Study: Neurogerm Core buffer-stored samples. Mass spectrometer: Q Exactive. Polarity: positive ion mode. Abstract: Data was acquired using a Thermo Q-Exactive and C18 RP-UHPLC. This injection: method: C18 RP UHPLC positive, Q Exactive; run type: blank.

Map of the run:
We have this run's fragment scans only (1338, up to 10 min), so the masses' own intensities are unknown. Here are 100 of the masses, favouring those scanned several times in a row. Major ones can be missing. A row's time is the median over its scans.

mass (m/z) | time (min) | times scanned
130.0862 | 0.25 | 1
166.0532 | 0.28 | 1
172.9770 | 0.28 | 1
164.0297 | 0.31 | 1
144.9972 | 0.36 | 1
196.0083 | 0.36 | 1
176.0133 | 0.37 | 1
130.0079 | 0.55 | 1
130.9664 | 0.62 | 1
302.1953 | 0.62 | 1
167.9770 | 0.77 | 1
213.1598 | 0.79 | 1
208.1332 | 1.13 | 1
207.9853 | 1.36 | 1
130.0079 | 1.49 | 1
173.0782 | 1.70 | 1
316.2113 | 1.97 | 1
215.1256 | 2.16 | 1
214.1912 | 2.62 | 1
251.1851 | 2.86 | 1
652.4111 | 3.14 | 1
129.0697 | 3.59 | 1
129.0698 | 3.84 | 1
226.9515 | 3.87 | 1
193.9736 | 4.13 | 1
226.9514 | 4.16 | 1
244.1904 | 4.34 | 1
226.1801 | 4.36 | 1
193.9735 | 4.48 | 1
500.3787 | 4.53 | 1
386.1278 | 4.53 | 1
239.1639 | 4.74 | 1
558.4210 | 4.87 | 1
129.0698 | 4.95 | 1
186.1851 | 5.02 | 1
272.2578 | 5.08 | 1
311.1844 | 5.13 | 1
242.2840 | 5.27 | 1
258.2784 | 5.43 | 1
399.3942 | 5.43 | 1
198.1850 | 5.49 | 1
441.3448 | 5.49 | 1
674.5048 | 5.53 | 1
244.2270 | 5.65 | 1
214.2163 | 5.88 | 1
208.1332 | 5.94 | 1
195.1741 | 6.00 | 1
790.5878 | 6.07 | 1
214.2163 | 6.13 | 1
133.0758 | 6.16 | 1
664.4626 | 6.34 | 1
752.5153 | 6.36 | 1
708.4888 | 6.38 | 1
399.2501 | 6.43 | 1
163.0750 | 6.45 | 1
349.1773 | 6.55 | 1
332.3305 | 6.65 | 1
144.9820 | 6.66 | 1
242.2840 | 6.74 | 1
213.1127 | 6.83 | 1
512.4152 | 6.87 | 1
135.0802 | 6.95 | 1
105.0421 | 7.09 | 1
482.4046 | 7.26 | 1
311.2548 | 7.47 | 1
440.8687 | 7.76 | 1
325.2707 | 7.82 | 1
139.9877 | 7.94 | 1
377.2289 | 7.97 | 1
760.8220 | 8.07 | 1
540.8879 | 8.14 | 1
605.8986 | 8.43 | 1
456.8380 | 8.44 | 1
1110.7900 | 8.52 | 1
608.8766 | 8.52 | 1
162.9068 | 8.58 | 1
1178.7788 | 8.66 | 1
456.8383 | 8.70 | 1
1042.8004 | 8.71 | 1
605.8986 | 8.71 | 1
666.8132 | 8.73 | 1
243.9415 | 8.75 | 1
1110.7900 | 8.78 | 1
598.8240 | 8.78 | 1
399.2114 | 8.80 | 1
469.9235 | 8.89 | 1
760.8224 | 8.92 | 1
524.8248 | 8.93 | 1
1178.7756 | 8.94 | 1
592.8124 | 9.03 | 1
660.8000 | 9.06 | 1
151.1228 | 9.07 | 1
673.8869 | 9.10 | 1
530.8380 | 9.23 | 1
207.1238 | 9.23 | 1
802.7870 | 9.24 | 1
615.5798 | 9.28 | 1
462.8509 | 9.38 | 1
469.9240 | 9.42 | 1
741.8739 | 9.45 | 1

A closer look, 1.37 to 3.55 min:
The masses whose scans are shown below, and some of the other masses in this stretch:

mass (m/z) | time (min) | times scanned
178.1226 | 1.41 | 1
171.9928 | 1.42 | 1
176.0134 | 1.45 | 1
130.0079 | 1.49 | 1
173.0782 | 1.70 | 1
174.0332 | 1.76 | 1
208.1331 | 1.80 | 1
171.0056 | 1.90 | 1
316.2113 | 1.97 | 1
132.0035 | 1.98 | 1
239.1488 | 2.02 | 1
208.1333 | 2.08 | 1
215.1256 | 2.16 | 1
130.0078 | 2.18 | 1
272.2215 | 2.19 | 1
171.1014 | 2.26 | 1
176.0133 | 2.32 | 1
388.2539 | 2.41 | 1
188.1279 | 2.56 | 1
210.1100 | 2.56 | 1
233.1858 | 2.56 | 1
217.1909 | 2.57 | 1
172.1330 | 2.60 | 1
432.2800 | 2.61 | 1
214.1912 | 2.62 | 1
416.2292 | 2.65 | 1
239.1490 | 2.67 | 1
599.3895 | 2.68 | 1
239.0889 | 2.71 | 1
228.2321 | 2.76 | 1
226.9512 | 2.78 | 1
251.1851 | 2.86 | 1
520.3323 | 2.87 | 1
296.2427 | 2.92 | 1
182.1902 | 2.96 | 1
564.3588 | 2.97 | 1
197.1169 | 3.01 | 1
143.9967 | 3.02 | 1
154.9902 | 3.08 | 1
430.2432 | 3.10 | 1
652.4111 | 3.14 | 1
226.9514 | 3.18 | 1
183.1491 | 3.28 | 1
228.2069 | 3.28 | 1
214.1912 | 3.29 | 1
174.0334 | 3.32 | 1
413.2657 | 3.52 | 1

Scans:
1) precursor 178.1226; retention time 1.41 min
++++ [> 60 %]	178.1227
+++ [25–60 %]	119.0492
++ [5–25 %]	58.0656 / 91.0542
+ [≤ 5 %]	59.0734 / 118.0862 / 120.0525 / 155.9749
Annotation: Ion formula C11H16NO+; adduct and structure open. Class: Benzene and substituted derivatives.
Peaks: 178.1227: C11H16NO+ (precursor); 119.0492: C8H7O+ (C3H9N lost); 91.0542: C7H7+ (C4H9NO lost); 58.0656: C3H8N+
Structure candidates for C11H16NO [M]+, most likely first: (3-formylphenyl)methyl-trimethylazanium, C[N+](C)(C)Cc1cccc(C=O)c1: 18%; (2-formylphenyl)methyl-trimethylazanium, C[N+](C)(C)Cc1ccccc1C=O: 18%; trimethyl(phenacyl)azanium, C[N+](C)(C)CC(=O)c1ccccc1: 16%; (4-formylphenyl)methyl-trimethylazanium, C[N+](C)(C)Cc1ccc(C=O)cc1: 4%; other: 44%

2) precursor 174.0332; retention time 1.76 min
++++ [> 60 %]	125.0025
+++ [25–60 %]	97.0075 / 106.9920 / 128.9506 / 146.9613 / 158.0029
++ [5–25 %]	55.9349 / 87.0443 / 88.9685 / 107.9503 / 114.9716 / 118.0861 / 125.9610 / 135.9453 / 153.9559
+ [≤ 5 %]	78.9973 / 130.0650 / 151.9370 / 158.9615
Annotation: Not annotated.

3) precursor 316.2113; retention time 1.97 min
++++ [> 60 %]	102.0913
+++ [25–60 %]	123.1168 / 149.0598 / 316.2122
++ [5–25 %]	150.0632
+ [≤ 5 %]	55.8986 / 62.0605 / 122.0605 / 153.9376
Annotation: Likely formula C16H29NO5 ([M+H]+, ion C16H30NO5+). Class: Fatty Acyls.
Peaks: 316.2122: C16H30NO5+ (precursor); 149.0598: C9H9O2+; 123.1168: C9H15+; 102.0913: C5H12NO+; 62.0605: C2H8NO+
Structure candidates for C16H29NO5 [M+H]+, most likely first: COC(=O)CCC(=O)OCCN1C(C)(C)CC(O)CC1(C)C: 21%; COC(=O)CCC(=O)OC1CC(C)(C)N(CCO)C(C)(C)C1 (in silico): 6%; other: 73%

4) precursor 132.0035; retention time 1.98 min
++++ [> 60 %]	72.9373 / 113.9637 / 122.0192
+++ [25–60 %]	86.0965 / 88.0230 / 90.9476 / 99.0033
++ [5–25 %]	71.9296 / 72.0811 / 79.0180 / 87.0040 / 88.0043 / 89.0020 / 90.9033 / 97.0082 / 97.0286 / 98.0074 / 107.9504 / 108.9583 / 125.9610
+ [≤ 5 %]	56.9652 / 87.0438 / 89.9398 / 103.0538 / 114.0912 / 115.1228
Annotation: No annotation.

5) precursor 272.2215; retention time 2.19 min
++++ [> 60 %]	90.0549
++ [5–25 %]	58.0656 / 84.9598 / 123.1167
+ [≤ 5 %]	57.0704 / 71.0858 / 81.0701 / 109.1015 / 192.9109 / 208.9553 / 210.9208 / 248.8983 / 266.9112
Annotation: C15H29NO3, [M+H]+: CCCCCCCCCCCC(=O)NC(C)C(=O)O or an isomer (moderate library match). Ambiguous: N-Dodecanoyl-N-methylglycine fits too.
Peaks: 123.1167: C9H15+; 109.1015: C8H13+; 90.0549: C3H8NO2+; 81.0701: C6H9+

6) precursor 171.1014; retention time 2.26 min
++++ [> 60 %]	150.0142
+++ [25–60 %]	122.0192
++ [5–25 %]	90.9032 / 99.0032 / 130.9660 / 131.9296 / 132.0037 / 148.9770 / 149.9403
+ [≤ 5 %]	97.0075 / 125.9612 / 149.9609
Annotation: Ion formula probably C9H15O3+. Another ion of the same compound would help confirm this. Much of the strong signal is not assigned to this ion.

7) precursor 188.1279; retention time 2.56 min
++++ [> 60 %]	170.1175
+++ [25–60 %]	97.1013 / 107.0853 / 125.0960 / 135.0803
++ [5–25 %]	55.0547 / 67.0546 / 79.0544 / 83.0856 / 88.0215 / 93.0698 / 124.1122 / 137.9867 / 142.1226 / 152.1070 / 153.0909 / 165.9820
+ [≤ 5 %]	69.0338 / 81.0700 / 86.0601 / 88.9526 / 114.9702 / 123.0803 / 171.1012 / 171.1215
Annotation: [M+H]+ of C9H17NO3; best candidate, uncertain: 9-amino-9-oxononanoic acid, NC(=O)CCCCCCCC(=O)O. Class: Fatty Acyls.
Peaks: 170.1175: C9H16NO2+ (H2O lost); 153.0909: C9H13O2+ (H2O + NH3 lost); 152.1070: C9H14NO+ (2 H2O lost); 142.1226: C8H16NO+ (CH2O2 lost); 135.0803: C9H11O+ (2 H2O + NH3 lost); 125.0960: C8H13O+ (CH5NO2 lost); 124.1122: C8H14N+ (CH2O2 + H2O lost); 107.0853: C8H11+; 97.1013: C7H13+ (C2H5NO3 lost); 93.0698: C7H9+; 83.0856: C6H11+; 79.0544: C6H7+; 67.0546: C5H7+; 55.0547: C4H7+
Structure candidates for C9H17NO3 [M+H]+, most likely first: 9-amino-9-oxononanoic acid, NC(=O)CCCCCCCC(=O)O: 52%; 8-amino-7-oxononanoic acid, CC(N)C(=O)CCCCCC(=O)O: 7%; 8-amino-2-methyl-8-oxooctanoic acid, CC(CCCCCC(N)=O)C(=O)O: 5%; other: 36%

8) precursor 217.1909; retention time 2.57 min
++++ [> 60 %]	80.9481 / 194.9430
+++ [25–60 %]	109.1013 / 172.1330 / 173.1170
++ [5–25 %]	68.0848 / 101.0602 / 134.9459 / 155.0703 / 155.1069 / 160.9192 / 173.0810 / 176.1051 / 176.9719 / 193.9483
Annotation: Ion formula probably C11H25N2O2+. Another ion of the same compound would help confirm this.

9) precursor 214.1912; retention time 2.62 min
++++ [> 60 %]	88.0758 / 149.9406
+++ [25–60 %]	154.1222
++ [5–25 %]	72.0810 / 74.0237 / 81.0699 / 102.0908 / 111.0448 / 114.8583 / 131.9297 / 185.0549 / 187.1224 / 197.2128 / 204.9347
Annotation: Unknown.

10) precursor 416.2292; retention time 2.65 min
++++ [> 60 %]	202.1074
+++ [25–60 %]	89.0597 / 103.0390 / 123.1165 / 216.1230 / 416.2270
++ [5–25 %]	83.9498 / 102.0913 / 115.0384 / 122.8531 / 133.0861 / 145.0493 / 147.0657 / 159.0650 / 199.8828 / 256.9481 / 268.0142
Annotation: Likely formula C20H33NO8 ([M+H]+, ion C20H34NO8+).
Peaks: 416.2270: C20H34NO8+ (precursor); 216.1230: C10H18NO4+; 202.1074: C9H16NO4+; 159.0650: C7H11O4+; 147.0657: C6H11O4+; 145.0493: C6H9O4+; 133.0861: C6H13O3+; 123.1165: C9H15+; 115.0384: C5H7O3+; 103.0390: C4H7O3+; 102.0913: C5H12NO+; 89.0597: C4H9O2+

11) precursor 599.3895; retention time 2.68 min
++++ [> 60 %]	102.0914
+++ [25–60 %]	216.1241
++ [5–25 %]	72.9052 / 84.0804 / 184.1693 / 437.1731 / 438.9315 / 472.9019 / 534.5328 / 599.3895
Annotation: Ranked ion formulas (unconfirmed): C31H55N2O9+, score 0.12.

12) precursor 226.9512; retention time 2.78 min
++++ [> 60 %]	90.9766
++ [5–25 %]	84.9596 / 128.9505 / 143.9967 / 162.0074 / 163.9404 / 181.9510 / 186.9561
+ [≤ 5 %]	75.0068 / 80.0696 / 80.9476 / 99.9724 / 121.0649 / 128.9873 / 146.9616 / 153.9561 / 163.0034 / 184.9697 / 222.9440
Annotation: Likely salt cluster ion.

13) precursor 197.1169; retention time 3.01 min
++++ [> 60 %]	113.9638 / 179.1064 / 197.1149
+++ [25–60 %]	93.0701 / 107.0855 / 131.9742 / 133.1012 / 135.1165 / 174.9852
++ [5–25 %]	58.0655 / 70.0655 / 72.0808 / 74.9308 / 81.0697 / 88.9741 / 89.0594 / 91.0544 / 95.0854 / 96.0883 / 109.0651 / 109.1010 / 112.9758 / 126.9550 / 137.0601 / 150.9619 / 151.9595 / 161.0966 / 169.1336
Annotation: Losses from the precursor: H2O to 179.1064, 2 H2O to 161.0966, CH2O2 + H2O to 133.1012.

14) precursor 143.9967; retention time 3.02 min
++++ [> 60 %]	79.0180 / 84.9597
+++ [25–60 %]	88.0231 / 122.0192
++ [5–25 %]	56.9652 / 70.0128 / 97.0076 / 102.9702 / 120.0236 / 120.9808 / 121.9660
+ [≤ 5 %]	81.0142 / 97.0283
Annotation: Likely inorganic or metal-containing ion. This scan alone may not settle the call.

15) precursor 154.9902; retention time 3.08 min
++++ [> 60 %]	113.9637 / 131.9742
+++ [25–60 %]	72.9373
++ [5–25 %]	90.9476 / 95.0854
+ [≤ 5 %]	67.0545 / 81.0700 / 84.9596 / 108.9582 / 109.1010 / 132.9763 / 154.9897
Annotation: Likely inorganic or metal-containing ion.

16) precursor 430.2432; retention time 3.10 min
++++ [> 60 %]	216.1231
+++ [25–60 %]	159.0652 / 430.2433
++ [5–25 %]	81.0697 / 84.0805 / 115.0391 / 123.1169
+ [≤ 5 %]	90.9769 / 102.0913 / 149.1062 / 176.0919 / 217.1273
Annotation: Likely COC(=O)CCC(=O)OCCN1C(C)(C)CC(OC(=O)CCC(=O)OC)CC1(C)C (C21H35NO8, [M+H]+).
Peaks: 430.2433: C21H36NO8+ (precursor); 216.1231: C10H18NO4+; 159.0652: C7H11O4+; 123.1169: C9H15+; 115.0391: C5H7O3+; 84.0805: C5H10N+ tetrahydropyridinium (piperidine type); 81.0697: C6H9+
Structure candidates for C21H35NO8 [M+H]+, most likely first: COC(=O)CCC(=O)OCCN1C(C)(C)CC(OC(=O)CCC(=O)OC)CC1(C)C: 78%; other: 22%

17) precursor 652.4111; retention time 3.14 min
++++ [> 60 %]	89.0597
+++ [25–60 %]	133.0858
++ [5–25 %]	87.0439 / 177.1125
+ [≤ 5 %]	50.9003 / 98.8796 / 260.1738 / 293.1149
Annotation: Likely HO-PEG14-OH, OCCOCCOCCOCCOCCOCCOCCOCCOCCOCCOCCOCCOCCOCCO (C28H58O15, [M+NH4]+). Class: Organooxygen compounds.
Peaks: 177.1125: C8H17O4+; 133.0858: C6H13O3+; 89.0597: C4H9O2+; 87.0439: C4H7O2+
Structure candidates for C28H58O15 [M+NH4]+, most likely first: HO-PEG14-OH, OCCOCCOCCOCCOCCOCCOCCOCCOCCOCCOCCOCCOCCOCCO: 85%; other: 15%

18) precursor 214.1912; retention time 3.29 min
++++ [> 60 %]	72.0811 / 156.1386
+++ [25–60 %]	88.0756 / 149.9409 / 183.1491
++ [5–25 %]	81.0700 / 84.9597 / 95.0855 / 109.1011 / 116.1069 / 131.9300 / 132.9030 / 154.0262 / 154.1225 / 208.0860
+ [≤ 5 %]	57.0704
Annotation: Losses from the precursor: CH5N to 183.1491.

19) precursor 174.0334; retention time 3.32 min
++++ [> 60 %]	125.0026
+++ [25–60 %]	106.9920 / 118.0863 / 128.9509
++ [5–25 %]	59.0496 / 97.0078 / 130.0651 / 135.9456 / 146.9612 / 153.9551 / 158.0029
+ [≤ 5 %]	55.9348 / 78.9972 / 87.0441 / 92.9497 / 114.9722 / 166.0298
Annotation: No annotation.

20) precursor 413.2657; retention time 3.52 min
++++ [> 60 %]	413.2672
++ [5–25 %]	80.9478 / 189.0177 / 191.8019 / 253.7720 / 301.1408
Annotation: [M+Na]+ of C24H38O4; a weak lead is Diisooctyl phthalate, CC(C)CCCCCOC(=O)c1ccccc1C(=O)OCCCCCC(C)C or something close to it.

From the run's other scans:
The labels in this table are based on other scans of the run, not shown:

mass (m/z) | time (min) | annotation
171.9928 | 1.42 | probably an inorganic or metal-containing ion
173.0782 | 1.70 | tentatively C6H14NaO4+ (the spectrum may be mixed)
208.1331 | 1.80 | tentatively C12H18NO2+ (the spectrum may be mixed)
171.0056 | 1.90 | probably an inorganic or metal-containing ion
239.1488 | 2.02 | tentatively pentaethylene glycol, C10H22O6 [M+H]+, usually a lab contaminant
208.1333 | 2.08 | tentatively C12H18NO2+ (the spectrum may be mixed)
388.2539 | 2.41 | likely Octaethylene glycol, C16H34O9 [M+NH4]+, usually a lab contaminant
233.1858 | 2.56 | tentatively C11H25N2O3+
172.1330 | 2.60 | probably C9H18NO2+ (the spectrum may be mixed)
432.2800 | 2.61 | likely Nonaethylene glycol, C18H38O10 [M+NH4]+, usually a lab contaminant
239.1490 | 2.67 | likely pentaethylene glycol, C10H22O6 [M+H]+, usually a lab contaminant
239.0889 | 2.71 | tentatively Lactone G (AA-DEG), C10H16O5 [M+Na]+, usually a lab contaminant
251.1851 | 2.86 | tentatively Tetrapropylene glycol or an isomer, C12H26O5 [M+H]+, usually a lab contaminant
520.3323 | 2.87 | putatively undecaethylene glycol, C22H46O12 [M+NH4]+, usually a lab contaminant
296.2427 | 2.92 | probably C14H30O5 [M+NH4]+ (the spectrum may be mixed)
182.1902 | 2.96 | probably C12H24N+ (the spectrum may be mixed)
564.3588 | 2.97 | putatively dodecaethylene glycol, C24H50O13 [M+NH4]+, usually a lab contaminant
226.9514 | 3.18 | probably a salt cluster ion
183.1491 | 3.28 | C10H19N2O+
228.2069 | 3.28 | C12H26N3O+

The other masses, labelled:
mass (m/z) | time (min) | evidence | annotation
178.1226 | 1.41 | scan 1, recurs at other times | C11H16NO+ (perhaps background, or a peak's tail)
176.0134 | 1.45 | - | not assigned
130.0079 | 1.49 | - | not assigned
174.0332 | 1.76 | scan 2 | not assigned
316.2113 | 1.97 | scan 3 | probably C16H29NO5 [M+H]+
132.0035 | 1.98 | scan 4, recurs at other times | not assigned (perhaps background, or a peak's tail)
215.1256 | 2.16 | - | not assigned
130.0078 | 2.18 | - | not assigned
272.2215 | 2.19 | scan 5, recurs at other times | tentatively CCCCCCCCCCCC(=O)NC(C)C(=O)O or an isomer, C15H29NO3 [M+H]+ (perhaps background, or a peak's tail)
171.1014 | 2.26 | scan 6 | tentatively C9H15O3+ (the spectrum may be mixed)
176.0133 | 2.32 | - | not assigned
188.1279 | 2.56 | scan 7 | tentatively 9-amino-9-oxononanoic acid, C9H17NO3 [M+H]+
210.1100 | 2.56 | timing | probably [M+Na]+ of the molecule that gives 188.1279 (tentatively 9-amino-9-oxononanoic acid)
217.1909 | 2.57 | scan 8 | tentatively C11H25N2O2+
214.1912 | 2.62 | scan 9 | not assigned
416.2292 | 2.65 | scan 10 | probably C20H33NO8 [M+H]+
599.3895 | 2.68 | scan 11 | not assigned
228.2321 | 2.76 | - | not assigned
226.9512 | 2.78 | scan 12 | probably a salt cluster ion
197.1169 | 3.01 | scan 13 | not assigned
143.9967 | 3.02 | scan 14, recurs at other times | probably an inorganic or metal-containing ion (perhaps background, or a peak's tail)
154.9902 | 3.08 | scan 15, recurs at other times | probably an inorganic or metal-containing ion (perhaps background, or a peak's tail)
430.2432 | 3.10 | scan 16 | likely COC(=O)CCC(=O)OCCN1C(C)(C)CC(OC(=O)CCC(=O)OC)CC1(C)C, C21H35NO8 [M+H]+, usually a lab contaminant
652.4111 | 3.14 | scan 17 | likely HO-PEG14-OH, C28H58O15 [M+NH4]+, usually a lab contaminant
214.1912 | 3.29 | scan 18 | not assigned
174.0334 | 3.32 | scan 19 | not assigned
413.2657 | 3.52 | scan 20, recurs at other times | tentatively Diisooctyl phthalate or an isomer, C24H38O4 [M+Na]+, usually a lab contaminant (perhaps background, or a peak's tail)

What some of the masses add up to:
- At 2.56 min, 2 masses probably come from one molecule, tentatively 9-amino-9-oxononanoic acid (C9H17NO3): 188.1279 [M+H]+ and 210.1100 [M+Na]+.